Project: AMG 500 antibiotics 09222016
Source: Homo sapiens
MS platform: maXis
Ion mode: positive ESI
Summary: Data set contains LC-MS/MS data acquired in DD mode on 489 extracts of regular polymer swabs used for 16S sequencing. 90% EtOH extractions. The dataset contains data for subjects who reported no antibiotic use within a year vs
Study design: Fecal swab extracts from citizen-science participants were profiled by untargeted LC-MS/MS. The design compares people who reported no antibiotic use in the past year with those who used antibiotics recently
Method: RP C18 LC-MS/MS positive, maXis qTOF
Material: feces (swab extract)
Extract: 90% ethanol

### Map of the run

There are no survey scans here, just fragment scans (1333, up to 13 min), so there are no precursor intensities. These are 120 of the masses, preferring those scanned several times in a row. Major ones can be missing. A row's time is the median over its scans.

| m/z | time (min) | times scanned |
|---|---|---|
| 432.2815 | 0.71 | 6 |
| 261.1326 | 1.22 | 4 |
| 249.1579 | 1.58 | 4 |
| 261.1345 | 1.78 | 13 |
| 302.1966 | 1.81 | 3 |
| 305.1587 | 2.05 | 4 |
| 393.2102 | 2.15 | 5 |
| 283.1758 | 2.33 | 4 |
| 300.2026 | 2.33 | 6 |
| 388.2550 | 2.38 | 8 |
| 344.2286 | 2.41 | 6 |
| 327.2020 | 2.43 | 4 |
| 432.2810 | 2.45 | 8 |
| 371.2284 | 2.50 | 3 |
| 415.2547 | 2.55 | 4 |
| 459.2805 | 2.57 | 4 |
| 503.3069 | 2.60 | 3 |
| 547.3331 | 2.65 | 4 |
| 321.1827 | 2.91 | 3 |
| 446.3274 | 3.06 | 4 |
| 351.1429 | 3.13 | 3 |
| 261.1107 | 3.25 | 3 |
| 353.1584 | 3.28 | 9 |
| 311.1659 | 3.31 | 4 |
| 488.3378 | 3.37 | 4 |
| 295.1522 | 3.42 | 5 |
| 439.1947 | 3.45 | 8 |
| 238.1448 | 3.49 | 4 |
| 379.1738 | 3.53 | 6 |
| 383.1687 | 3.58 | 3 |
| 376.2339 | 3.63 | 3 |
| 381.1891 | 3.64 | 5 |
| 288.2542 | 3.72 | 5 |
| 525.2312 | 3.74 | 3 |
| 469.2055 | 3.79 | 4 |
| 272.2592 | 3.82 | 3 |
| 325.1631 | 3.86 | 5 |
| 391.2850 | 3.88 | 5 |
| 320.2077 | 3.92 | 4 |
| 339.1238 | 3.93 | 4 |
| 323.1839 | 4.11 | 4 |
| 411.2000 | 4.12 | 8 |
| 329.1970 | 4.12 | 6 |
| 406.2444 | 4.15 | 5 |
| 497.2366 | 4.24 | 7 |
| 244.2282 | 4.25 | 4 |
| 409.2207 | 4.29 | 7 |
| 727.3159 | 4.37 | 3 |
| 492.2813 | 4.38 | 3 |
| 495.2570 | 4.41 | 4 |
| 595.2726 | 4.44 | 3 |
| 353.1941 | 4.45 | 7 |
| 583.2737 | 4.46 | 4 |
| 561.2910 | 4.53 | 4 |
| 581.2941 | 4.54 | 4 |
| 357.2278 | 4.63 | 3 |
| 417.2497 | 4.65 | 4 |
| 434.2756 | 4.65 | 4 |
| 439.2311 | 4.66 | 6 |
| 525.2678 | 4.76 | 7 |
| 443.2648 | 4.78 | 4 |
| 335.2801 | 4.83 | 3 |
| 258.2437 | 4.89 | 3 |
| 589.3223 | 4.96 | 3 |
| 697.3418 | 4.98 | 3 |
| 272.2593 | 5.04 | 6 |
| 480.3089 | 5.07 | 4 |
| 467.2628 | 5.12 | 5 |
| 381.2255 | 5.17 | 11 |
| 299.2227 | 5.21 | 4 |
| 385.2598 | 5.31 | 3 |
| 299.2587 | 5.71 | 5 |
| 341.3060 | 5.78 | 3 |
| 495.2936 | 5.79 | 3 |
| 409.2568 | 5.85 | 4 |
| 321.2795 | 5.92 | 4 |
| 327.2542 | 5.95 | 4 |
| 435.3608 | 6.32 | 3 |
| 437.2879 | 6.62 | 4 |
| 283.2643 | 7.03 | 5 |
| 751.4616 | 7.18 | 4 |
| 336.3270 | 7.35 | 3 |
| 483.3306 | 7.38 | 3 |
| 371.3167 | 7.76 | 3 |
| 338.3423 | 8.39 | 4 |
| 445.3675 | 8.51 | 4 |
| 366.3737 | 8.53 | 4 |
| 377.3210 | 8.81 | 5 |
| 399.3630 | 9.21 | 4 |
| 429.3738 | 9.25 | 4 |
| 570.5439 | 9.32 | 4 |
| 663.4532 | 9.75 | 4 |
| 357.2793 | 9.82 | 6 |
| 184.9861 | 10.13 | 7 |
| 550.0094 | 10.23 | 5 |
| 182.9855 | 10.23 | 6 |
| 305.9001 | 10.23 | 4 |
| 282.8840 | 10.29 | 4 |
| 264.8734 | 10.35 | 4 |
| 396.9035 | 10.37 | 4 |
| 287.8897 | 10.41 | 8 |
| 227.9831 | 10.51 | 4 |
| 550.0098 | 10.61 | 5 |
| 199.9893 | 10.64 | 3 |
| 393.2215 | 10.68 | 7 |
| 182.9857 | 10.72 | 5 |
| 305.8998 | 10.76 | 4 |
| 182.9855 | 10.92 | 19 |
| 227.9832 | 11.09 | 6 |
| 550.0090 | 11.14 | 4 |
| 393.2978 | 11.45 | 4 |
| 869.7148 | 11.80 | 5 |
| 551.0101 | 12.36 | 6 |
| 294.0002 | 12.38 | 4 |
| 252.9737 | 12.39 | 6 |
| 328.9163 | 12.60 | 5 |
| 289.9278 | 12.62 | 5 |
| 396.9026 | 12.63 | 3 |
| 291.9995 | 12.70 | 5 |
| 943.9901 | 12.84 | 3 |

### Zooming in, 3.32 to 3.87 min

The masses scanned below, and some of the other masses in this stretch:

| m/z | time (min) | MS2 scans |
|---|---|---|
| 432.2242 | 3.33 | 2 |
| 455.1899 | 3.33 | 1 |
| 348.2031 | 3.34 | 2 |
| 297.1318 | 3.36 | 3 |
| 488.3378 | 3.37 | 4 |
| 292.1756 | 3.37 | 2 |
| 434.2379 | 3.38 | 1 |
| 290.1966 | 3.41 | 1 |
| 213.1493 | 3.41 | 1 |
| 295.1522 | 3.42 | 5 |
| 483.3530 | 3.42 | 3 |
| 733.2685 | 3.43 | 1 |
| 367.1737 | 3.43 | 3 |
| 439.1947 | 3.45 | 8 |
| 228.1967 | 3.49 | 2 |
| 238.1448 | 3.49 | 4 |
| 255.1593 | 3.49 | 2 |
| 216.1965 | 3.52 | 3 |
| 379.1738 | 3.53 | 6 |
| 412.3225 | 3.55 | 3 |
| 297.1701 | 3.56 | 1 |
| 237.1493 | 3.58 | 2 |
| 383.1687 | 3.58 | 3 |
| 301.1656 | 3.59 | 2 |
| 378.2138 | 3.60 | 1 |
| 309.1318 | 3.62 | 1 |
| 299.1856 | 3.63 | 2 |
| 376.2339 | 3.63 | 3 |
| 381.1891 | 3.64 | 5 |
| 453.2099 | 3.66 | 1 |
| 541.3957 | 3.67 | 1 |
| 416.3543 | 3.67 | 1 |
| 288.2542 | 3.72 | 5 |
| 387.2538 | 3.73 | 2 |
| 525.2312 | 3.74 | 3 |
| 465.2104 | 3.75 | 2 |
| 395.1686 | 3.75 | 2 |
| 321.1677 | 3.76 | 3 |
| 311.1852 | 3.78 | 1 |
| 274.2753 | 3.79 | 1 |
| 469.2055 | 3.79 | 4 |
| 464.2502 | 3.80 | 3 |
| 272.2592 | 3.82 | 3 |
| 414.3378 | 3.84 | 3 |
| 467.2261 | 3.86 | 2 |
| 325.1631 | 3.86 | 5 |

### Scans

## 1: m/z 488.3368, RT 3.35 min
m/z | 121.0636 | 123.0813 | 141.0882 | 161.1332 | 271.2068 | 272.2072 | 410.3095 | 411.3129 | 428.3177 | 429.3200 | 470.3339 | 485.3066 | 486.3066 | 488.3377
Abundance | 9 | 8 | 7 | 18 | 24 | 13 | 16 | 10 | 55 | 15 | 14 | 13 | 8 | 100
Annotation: Tentative composition C29H46NO5+. Confidence 0.69.
Peak assignments:
m/z 488.3377 precursor
m/z 428.3177 C27H42NO3+ (C2H4O2 lost)
m/z 271.2068 C19H27O+
m/z 161.1332 C12H17+
m/z 123.0813 C8H11O+

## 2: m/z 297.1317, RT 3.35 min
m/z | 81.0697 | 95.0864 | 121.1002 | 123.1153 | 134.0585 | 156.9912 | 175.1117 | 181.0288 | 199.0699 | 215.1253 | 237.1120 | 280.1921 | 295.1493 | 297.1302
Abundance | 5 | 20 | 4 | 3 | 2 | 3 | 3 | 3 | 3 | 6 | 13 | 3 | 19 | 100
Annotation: Tentative composition C13H22NaO6+.

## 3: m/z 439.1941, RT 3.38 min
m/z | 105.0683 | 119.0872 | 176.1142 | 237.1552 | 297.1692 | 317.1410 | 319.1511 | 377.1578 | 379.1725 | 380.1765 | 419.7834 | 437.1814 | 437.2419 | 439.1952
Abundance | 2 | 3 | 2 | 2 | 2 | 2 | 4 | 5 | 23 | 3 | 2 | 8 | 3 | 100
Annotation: Tentative composition C20H32NaO9+. Confidence 0.85.
Peak assignments:
m/z 439.1952 precursor
m/z 379.1725 C18H28NaO7+ (C2H4O2 lost)
m/z 319.1511 C16H24NaO5+ (C4H8O4 lost)
m/z 297.1692 C16H25O5+ (C4H7NaO4 lost)

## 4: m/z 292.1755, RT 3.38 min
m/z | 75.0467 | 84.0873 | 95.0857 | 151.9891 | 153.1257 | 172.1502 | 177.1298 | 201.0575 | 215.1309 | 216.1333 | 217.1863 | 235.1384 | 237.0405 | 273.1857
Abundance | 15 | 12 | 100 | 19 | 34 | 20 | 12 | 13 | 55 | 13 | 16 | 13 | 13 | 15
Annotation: Tentative composition C13H26NO6+. A better scan would help confirm this. Much of the strong signal is not assigned to this ion.

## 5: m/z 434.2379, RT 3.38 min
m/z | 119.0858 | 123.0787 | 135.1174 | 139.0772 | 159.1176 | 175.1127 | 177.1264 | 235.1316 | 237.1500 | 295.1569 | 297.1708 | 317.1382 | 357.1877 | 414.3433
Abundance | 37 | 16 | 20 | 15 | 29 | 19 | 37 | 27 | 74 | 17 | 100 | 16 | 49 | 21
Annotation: Tentative composition C20H36NO9+. Another ion of the same compound would help confirm this.

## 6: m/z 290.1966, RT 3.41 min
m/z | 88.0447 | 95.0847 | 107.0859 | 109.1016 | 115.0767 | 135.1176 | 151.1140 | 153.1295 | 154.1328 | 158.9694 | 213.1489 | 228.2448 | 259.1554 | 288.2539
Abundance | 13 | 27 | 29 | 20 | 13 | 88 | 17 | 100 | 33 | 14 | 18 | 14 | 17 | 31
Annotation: Tentative composition C14H28NO5+. Much of the strong signal is not assigned to this ion.

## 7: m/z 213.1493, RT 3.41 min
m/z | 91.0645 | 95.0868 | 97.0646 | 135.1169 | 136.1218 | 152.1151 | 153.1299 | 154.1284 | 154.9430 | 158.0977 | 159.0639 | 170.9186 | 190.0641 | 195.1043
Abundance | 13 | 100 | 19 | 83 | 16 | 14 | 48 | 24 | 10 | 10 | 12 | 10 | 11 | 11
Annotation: The ion is C12H21O3+.

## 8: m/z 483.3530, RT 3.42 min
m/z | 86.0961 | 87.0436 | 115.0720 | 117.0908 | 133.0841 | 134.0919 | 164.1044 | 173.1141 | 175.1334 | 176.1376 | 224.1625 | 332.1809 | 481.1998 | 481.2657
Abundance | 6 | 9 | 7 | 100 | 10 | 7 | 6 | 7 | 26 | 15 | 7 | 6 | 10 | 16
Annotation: Likely PPG (8), CC(O)COC(C)COC(C)COC(C)COC(C)COC(C)COC(C)COC(C)CO (C24H50O9, [M+H]+). Confidence 0.83. Likely class: Organooxygen compounds.
Peak assignments:
m/z 175.1334 C9H19O3+
m/z 117.0908 C6H13O2+
m/z 87.0436 C4H7O2+
Chance of each structure for C24H50O9 [M+H]+:
PPG (8), CC(O)COC(C)COC(C)COC(C)COC(C)COC(C)COC(C)COC(C)CO (0.83)
CC(O)COC(C)COC(C)COC(C)COCC(C)OCC(C)OCC(C)OCC(C)O (0.05)
something else (0.12)

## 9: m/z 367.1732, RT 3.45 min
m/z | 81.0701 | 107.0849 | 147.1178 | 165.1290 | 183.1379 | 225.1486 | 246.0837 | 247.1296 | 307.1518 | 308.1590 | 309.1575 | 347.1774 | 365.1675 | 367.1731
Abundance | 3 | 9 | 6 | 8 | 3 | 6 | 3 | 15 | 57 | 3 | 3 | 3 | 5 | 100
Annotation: Ion C17H28NaO7+, likely [M+Na]+ of C17H28O7; structure open. Confidence 0.90.
Peak assignments:
m/z 307.1518 C15H24NaO5+ (C2H4O2 lost)
m/z 247.1296 C13H20NaO3+ (C4H8O4 lost)
m/z 225.1486 C13H21O3+ (C4H7NaO4 lost)
m/z 183.1379 C11H19O2+ (C6H9NaO5 lost)
m/z 147.1178 C11H15+
m/z 107.0849 C8H11+
m/z 81.0701 C6H9+

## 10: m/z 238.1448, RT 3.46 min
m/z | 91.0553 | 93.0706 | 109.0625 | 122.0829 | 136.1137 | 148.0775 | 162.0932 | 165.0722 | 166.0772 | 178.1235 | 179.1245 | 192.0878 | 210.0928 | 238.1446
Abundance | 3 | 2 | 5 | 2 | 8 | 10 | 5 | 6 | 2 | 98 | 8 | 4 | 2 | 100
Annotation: Ion C13H20NO3+, likely [M+H]+ of C13H19NO3; structure open. A better scan would help confirm this. Confidence 0.82.
Peak assignments:
m/z 238.1446 precursor
m/z 178.1235 C11H16NO+ (C2H4O2 lost)

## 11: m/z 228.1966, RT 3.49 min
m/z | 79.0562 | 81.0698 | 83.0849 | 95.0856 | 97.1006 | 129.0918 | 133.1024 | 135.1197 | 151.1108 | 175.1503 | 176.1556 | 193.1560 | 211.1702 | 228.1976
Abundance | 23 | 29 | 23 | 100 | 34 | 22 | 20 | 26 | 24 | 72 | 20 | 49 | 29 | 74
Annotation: Losses from the precursor: NH3 to 211.1702. Fragments with one fitting formula: 129.0918 C7H13O2+, 97.1006 C7H13+, 95.0856 C7H11+, 83.0849 C6H11+, 81.0698 C6H9+.

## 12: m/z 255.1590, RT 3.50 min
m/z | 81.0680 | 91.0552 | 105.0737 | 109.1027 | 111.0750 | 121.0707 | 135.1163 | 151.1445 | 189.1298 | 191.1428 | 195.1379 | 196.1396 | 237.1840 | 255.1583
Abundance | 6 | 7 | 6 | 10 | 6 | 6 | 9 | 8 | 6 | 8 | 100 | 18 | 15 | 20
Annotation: Tentative composition C14H23O4+. Confidence 0.82.
Peak assignments:
m/z 255.1583 precursor
m/z 195.1379 C12H19O2+ (C2H4O2 lost)
m/z 191.1428 C13H19O+ (CH2O2 + H2O lost)
m/z 135.1163 C10H15+ (C4H8O4 lost)
m/z 91.0552 C7H7+ (C7H16O4 lost)

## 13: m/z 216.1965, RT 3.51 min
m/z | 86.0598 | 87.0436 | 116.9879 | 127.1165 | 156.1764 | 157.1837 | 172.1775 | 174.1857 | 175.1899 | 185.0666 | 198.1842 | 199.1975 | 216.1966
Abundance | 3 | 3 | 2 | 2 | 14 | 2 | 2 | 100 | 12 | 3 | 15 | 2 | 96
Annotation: Ion C12H26NO2+, likely [M+H]+ of C12H25NO2; structure open. A better scan would help confirm this. Confidence 0.91.
Peak assignments:
m/z 216.1966 precursor
m/z 174.1857 C10H24NO+ (C2H2O lost)
Chance of each structure for C12H25NO2 [M+H]+:
NAE 10:0, CCCCCCCCCC(=O)NCCO (0.25)
CC(=O)NCCCCCCCCCCO (in silico) (0.04)
something else (0.71)

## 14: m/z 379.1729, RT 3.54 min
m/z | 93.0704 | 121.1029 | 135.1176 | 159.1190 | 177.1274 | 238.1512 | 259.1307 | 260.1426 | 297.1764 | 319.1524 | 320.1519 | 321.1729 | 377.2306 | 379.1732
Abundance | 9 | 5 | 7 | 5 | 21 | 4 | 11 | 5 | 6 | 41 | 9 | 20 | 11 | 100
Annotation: Tentative composition C18H28NaO7+. Confidence 0.59.
Peak assignments:
m/z 379.1732 precursor
m/z 319.1524 C16H24NaO5+ (C2H4O2 lost)
m/z 259.1307 C14H20NaO3+ (C4H8O4 lost)
m/z 177.1274 C12H17O+
m/z 135.1176 C10H15+
m/z 93.0704 C7H9+

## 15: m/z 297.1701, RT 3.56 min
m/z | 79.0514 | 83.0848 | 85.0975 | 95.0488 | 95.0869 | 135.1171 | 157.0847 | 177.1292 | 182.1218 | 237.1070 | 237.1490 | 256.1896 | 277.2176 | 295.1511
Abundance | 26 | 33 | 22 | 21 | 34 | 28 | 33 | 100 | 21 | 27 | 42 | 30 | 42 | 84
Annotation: Tentative composition C16H25O5+. Much of the strong signal is not assigned to this ion.

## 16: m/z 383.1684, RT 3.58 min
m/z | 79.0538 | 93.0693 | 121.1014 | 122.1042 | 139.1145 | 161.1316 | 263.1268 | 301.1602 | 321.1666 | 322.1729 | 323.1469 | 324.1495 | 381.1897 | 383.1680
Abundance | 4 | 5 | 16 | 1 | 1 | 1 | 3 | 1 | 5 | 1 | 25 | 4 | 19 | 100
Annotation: Ion C17H28NaO8+, likely [M+Na]+ of C17H28O8; structure open. Confidence 0.97.
Peak assignments:
m/z 383.1680 precursor
m/z 323.1469 C15H24NaO6+ (C2H4O2 lost)
m/z 321.1666 C16H26NaO5+ (CH2O3 lost)
m/z 161.1316 C12H17+
m/z 121.1014 C9H13+
m/z 93.0693 C7H9+
m/z 79.0538 C6H7+
Chance of each structure for C17H28O8 [M+Na]+:
4,6,8-triacetyloxynonan-2-yl acetate, CC(=O)OC(C)CC(CC(CC(C)OC(C)=O)OC(C)=O)OC(C)=O (0.25)
[5-acetyloxy-3,3-bis(2-acetyloxyethyl)pentyl] acetate, CC(=O)OCCC(CCOC(C)=O)(CCOC(C)=O)CCOC(C)=O (0.23)
[(2R,3R,4R,5S)-3,4,5-triacetyloxynonan-2-yl] acetate, CCCCC(OC(C)=O)C(OC(C)=O)C(OC(C)=O)C(C)OC(C)=O (0.08)
something else (0.44)

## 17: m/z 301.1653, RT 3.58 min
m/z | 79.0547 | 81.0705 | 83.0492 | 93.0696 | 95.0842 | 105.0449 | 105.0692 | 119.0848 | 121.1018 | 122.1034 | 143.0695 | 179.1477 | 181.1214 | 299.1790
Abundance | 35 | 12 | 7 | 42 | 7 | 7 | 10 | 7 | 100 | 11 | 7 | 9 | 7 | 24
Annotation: Ion C15H25O6+, likely [M+H]+ of C15H24O6; structure open. Confidence 0.85.
Peak assignments:
m/z 143.0695 C7H11O3+ (C8H14O3 lost)
m/z 121.1018 C9H13+ (C6H12O6 lost)
m/z 119.0848 C9H11+ (C6H14O6 lost)
m/z 105.0692 C8H9+ (C7H16O6 lost)
m/z 93.0696 C7H9+
m/z 83.0492 C5H7O+
m/z 81.0705 C6H9+
m/z 79.0547 C6H7+

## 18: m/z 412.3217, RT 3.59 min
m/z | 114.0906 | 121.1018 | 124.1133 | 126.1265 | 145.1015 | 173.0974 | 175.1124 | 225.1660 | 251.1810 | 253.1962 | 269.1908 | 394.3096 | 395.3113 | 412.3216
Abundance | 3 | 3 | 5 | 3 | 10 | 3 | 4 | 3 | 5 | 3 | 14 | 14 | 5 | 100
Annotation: The ion is C27H42NO2+. A better scan would help confirm this. Confidence 0.93.
Peak assignments:
m/z 412.3216 precursor
m/z 394.3096 C27H40NO+ (H2O lost)
m/z 269.1908 C19H25O+ (C8H17NO lost)
m/z 253.1962 C19H25+ (C8H17NO2 lost)
m/z 175.1124 C12H15O+
m/z 145.1015 C11H13+
m/z 121.1018 C9H13+
m/z 114.0906 C6H12NO+

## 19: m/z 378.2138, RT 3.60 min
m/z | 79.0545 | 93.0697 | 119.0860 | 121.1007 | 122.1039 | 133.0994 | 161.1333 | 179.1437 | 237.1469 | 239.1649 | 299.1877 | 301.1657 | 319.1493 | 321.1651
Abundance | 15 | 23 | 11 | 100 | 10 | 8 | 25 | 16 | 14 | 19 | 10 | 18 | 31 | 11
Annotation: Elutes with scan 16, and together they fit one molecule, C17H28O8, as [M+Na]+ there and [M+NH4]+ here. The ion is then C17H32NO8+.
Peak assignments:
m/z 301.1657 C15H25O6+ (C2H7NO2 lost)
m/z 239.1649 C14H23O3+ (C3H9NO5 lost)
m/z 179.1437 C12H19O+ (C5H13NO7 lost)
m/z 161.1333 C12H17+
m/z 121.1007 C9H13+
m/z 119.0860 C9H11+
m/z 93.0697 C7H9+
m/z 79.0545 C6H7+
Chance of each structure for C17H28O8 [M+NH4]+:
4,6,8-triacetyloxynonan-2-yl acetate, CC(=O)OC(C)CC(CC(CC(C)OC(C)=O)OC(C)=O)OC(C)=O (0.21)
[5-acetyloxy-3,3-bis(2-acetyloxyethyl)pentyl] acetate, CC(=O)OCCC(CCOC(C)=O)(CCOC(C)=O)CCOC(C)=O (0.14)
[(2R,3R,4R,5S)-3,4,5-triacetyloxynonan-2-yl] acetate, CCCCC(OC(C)=O)C(OC(C)=O)C(OC(C)=O)C(C)OC(C)=O (0.06)
something else (0.59)

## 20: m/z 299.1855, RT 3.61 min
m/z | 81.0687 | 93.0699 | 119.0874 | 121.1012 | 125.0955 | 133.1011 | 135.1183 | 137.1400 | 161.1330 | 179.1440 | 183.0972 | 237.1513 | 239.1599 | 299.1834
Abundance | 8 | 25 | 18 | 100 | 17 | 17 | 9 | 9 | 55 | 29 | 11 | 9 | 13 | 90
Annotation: Ranked ion formulas (unconfirmed): C16H27O5+, score 0.68. The first would be C16H26O5 as [M+H]+. If C16H27O5+: peaks explained: 179.1440 C12H19O+, 161.1330 C12H17+, 133.1011 C10H13+, 125.0955 C8H13O+, 121.1012 C9H13+, 93.0699 C7H9+.

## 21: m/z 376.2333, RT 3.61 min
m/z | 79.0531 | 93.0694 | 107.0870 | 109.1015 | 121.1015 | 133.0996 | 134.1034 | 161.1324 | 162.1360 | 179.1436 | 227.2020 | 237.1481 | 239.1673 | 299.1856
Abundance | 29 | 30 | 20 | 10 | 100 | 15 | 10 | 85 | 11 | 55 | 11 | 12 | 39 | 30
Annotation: The ion is C18H34NO7+. Confidence 1.00.
Peak assignments:
m/z 299.1856 C16H27O5+ (C2H7NO2 lost)
m/z 239.1673 C17H21N+•
m/z 179.1436 C12H19O+ (C6H15NO6 lost)
m/z 161.1324 C12H17+
m/z 121.1015 C9H13+
m/z 109.1015 C8H13+
m/z 93.0694 C7H9+

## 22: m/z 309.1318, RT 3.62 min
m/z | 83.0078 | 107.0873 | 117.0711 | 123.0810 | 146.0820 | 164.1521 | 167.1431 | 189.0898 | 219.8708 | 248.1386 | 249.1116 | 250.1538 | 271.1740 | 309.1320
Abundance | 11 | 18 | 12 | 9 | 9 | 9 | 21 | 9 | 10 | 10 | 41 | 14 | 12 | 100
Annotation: Tentative composition C14H22NaO6+. A better scan would help confirm this.

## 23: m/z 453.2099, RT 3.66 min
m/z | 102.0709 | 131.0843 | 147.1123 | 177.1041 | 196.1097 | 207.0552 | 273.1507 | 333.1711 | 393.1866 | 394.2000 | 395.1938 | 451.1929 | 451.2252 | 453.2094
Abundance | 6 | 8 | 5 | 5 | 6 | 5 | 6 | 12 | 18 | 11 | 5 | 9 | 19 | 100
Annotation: Tentative composition C21H34NaO9+. A better scan would help confirm this.

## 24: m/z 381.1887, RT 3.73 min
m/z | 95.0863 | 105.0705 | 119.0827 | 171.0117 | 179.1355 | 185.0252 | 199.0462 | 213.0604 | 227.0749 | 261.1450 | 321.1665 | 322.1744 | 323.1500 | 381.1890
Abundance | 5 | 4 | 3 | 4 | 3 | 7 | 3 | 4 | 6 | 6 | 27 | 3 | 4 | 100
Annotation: Tentative composition C18H30NaO7+. Confidence 0.57.
Peak assignments:
m/z 381.1890 precursor
m/z 321.1665 C16H26NaO5+ (C2H4O2 lost)
m/z 261.1450 C14H22NaO3+ (C4H8O4 lost)
m/z 105.0705 C8H9+
m/z 95.0863 C7H11+

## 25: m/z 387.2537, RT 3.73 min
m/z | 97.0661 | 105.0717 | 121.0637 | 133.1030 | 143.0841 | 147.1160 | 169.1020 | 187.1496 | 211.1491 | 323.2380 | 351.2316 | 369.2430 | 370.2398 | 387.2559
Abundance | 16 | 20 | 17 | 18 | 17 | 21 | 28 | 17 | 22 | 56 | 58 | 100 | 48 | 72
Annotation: Losses from the precursor: H2O to 369.2430, 2 H2O to 351.2316, CH2O2 + H2O to 323.2380. Fragments with one fitting formula: 169.1020 C13H13+.

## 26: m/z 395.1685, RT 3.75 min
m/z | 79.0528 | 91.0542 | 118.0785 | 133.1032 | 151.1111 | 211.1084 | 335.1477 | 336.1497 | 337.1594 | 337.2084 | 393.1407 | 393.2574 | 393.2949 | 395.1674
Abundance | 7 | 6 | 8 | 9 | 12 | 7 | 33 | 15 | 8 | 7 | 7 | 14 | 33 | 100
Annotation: Tentative composition C18H28NaO8+.

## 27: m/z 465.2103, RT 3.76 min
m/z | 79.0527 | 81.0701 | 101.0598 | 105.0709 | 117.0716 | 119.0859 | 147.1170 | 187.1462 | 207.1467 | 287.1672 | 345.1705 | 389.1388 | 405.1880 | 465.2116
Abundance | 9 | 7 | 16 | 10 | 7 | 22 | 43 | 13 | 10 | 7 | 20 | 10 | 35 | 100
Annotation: The ion is C22H34NaO9+. Confidence 0.92.
Peak assignments:
m/z 465.2116 precursor
m/z 405.1880 C20H30NaO7+ (C2H4O2 lost)
m/z 345.1705 C20H25O5+
m/z 147.1170 C11H15+
m/z 119.0859 C9H11+
m/z 105.0709 C8H9+
m/z 101.0598 C5H9O2+
m/z 81.0701 C6H9+

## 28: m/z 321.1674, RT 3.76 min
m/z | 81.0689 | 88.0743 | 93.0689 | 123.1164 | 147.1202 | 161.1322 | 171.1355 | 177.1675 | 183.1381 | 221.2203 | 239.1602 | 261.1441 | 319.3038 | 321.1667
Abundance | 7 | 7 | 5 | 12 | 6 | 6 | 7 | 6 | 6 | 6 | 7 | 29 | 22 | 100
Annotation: Tentative composition C16H26NaO5+. A better scan would help confirm this.

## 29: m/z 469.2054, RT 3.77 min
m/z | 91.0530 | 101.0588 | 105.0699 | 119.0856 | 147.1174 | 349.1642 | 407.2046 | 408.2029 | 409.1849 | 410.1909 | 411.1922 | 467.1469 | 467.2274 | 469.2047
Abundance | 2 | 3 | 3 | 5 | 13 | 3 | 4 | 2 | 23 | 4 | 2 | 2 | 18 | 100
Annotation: Ion C21H34NaO10+, likely [M+Na]+ of C21H34O10; structure open. A better scan would help confirm this. Confidence 0.87.
Peak assignments:
m/z 469.2047 precursor
m/z 407.2046 C20H32NaO7+ (CH2O3 lost)
m/z 349.1642 C19H25O6+
m/z 147.1174 C11H15+
m/z 119.0856 C9H11+
m/z 105.0699 C8H9+
m/z 101.0588 C5H9O2+

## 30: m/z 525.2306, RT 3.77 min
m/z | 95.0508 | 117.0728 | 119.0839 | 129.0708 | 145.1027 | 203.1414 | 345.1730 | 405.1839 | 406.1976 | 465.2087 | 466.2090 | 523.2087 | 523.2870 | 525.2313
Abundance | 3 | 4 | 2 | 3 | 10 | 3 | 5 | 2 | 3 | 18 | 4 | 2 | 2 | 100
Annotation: Tentative composition C24H38NaO11+. A better scan would help confirm this.

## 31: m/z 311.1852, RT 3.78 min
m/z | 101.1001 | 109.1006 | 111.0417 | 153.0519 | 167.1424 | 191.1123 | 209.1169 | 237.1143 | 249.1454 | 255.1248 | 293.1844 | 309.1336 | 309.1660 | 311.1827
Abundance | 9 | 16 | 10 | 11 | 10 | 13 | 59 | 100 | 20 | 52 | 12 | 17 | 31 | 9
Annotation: Tentative composition C17H27O5+. A better scan would help confirm this.

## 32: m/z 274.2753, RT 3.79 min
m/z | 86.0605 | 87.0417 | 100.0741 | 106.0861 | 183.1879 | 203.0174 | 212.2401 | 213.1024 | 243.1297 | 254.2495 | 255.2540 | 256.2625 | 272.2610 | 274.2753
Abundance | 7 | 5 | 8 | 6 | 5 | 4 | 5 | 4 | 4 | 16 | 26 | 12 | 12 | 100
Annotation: Tentative composition C16H36NO2+.

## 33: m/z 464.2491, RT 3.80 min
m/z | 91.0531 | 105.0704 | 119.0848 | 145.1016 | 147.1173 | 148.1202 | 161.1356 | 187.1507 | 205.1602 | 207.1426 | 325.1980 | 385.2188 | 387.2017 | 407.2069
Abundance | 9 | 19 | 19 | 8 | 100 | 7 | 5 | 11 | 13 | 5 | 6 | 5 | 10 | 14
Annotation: Appears at about the same time as scan 29, and together they fit one molecule, C21H34O10, as [M+Na]+ there and [M+NH4]+ here. So this ion is probably C21H38NO10+.
Peak assignments:
m/z 387.2017 C19H31O8+ (C2H7NO2 lost)
m/z 147.1173 C11H15+
m/z 145.1016 C11H13+
m/z 119.0848 C9H11+
m/z 105.0704 C8H9+

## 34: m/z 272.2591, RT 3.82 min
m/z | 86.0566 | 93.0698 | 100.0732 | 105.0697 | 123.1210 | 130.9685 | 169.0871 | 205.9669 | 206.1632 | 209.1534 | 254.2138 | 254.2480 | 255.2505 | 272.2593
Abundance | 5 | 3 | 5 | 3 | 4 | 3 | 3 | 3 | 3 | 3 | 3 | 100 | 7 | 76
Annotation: Ion C16H34NO2+, likely [M+H]+ of C16H33NO2; structure open. A better scan would help confirm this. Confidence 0.74.
Peak assignments:
m/z 272.2593 precursor
m/z 254.2480 C16H32NO+ (H2O lost)
Chance of each structure for C16H33NO2 [M+H]+:
3-dehydrohexadecasphinganine, CCCCCCCCCCCCCC(=O)C(N)CO (0.12)
something else (0.88)

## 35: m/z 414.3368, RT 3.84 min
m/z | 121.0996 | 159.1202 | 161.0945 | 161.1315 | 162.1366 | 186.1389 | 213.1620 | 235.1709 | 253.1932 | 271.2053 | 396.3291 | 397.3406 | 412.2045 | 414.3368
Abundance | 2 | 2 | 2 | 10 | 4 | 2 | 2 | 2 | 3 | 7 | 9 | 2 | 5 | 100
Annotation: Tentative composition C27H44NO2+.

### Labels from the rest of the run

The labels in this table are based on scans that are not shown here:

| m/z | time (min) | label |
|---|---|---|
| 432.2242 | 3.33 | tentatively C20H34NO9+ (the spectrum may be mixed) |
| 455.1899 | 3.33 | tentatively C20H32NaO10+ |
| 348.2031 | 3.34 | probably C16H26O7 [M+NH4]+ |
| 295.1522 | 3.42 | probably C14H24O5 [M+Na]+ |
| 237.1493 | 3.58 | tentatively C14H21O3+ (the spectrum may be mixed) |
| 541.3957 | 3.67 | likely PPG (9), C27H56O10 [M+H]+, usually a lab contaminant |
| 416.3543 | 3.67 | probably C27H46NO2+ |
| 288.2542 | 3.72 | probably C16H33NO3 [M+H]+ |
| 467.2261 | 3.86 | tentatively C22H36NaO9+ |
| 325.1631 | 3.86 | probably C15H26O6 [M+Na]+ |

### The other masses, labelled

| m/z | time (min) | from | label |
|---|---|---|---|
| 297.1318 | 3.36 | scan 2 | tentatively C13H22NaO6+ |
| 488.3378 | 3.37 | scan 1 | tentatively C29H46NO5+ |
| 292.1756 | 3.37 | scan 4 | tentatively C13H26NO6+ (the spectrum may be mixed) |
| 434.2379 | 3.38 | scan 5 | tentatively C20H36NO9+ |
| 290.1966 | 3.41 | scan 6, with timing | probably [M+NH4]+ of the molecule that gives 295.1522 (C14H24O5) |
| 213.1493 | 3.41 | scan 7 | probably C12H21O3+ |
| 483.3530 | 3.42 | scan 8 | likely PPG (8), C24H50O9 [M+H]+, usually a lab contaminant |
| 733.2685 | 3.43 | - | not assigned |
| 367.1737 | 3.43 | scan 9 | probably C17H28O7 [M+Na]+ |
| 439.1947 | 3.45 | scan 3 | tentatively C20H32NaO9+ |
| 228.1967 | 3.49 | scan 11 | not assigned |
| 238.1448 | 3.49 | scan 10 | probably C13H19NO3 [M+H]+ |
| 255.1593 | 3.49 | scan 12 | tentatively C14H23O4+ |
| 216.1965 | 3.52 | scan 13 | probably C12H25NO2 [M+H]+ |
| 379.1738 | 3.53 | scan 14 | tentatively C18H28NaO7+ |
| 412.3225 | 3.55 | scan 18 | probably C27H42NO2+ |
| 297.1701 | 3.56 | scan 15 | tentatively C16H25O5+ (the spectrum may be mixed) |
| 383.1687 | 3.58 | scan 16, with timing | probably [M+Na]+ of the molecule that gives 378.2138 (C17H28O8) |
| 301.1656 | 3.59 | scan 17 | probably C15H24O6 [M+H]+ |
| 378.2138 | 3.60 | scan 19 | probably C17H28O8 [M+NH4]+ |
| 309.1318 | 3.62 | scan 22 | tentatively C14H22NaO6+ |
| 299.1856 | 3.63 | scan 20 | not assigned |
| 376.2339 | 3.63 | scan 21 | C18H34NO7+ |
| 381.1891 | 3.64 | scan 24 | tentatively C18H30NaO7+ |
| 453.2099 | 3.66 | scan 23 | tentatively C21H34NaO9+ |
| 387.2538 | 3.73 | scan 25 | not assigned |
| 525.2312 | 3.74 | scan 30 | tentatively C24H38NaO11+ |
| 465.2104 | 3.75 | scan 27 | C22H34NaO9+ |
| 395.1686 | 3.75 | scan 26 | tentatively C18H28NaO8+ |
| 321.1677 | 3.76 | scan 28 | tentatively C16H26NaO5+ |
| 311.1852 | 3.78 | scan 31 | tentatively C17H27O5+ |
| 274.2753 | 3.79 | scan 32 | tentatively C16H36NO2+ |
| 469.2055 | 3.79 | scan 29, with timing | probably [M+Na]+ of the molecule that gives 464.2502 (C21H34O10) |
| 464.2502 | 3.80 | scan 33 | probably C21H34O10 [M+NH4]+ |
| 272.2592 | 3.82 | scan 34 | probably C16H33NO2 [M+H]+ |
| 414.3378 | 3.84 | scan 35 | tentatively C27H44NO2+ |

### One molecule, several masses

- At 3.42 min, 2 masses probably come from one molecule, C14H24O5: 295.1522 [M+Na]+ and 290.1966 [M+NH4]+.
- At 3.60 min, 2 masses probably come from one molecule, C17H28O8: 378.2138 [M+NH4]+ and 383.1687 [M+Na]+.
- At 3.80 min, 2 masses probably come from one molecule, C21H34O10: 464.2502 [M+NH4]+ and 469.2055 [M+Na]+.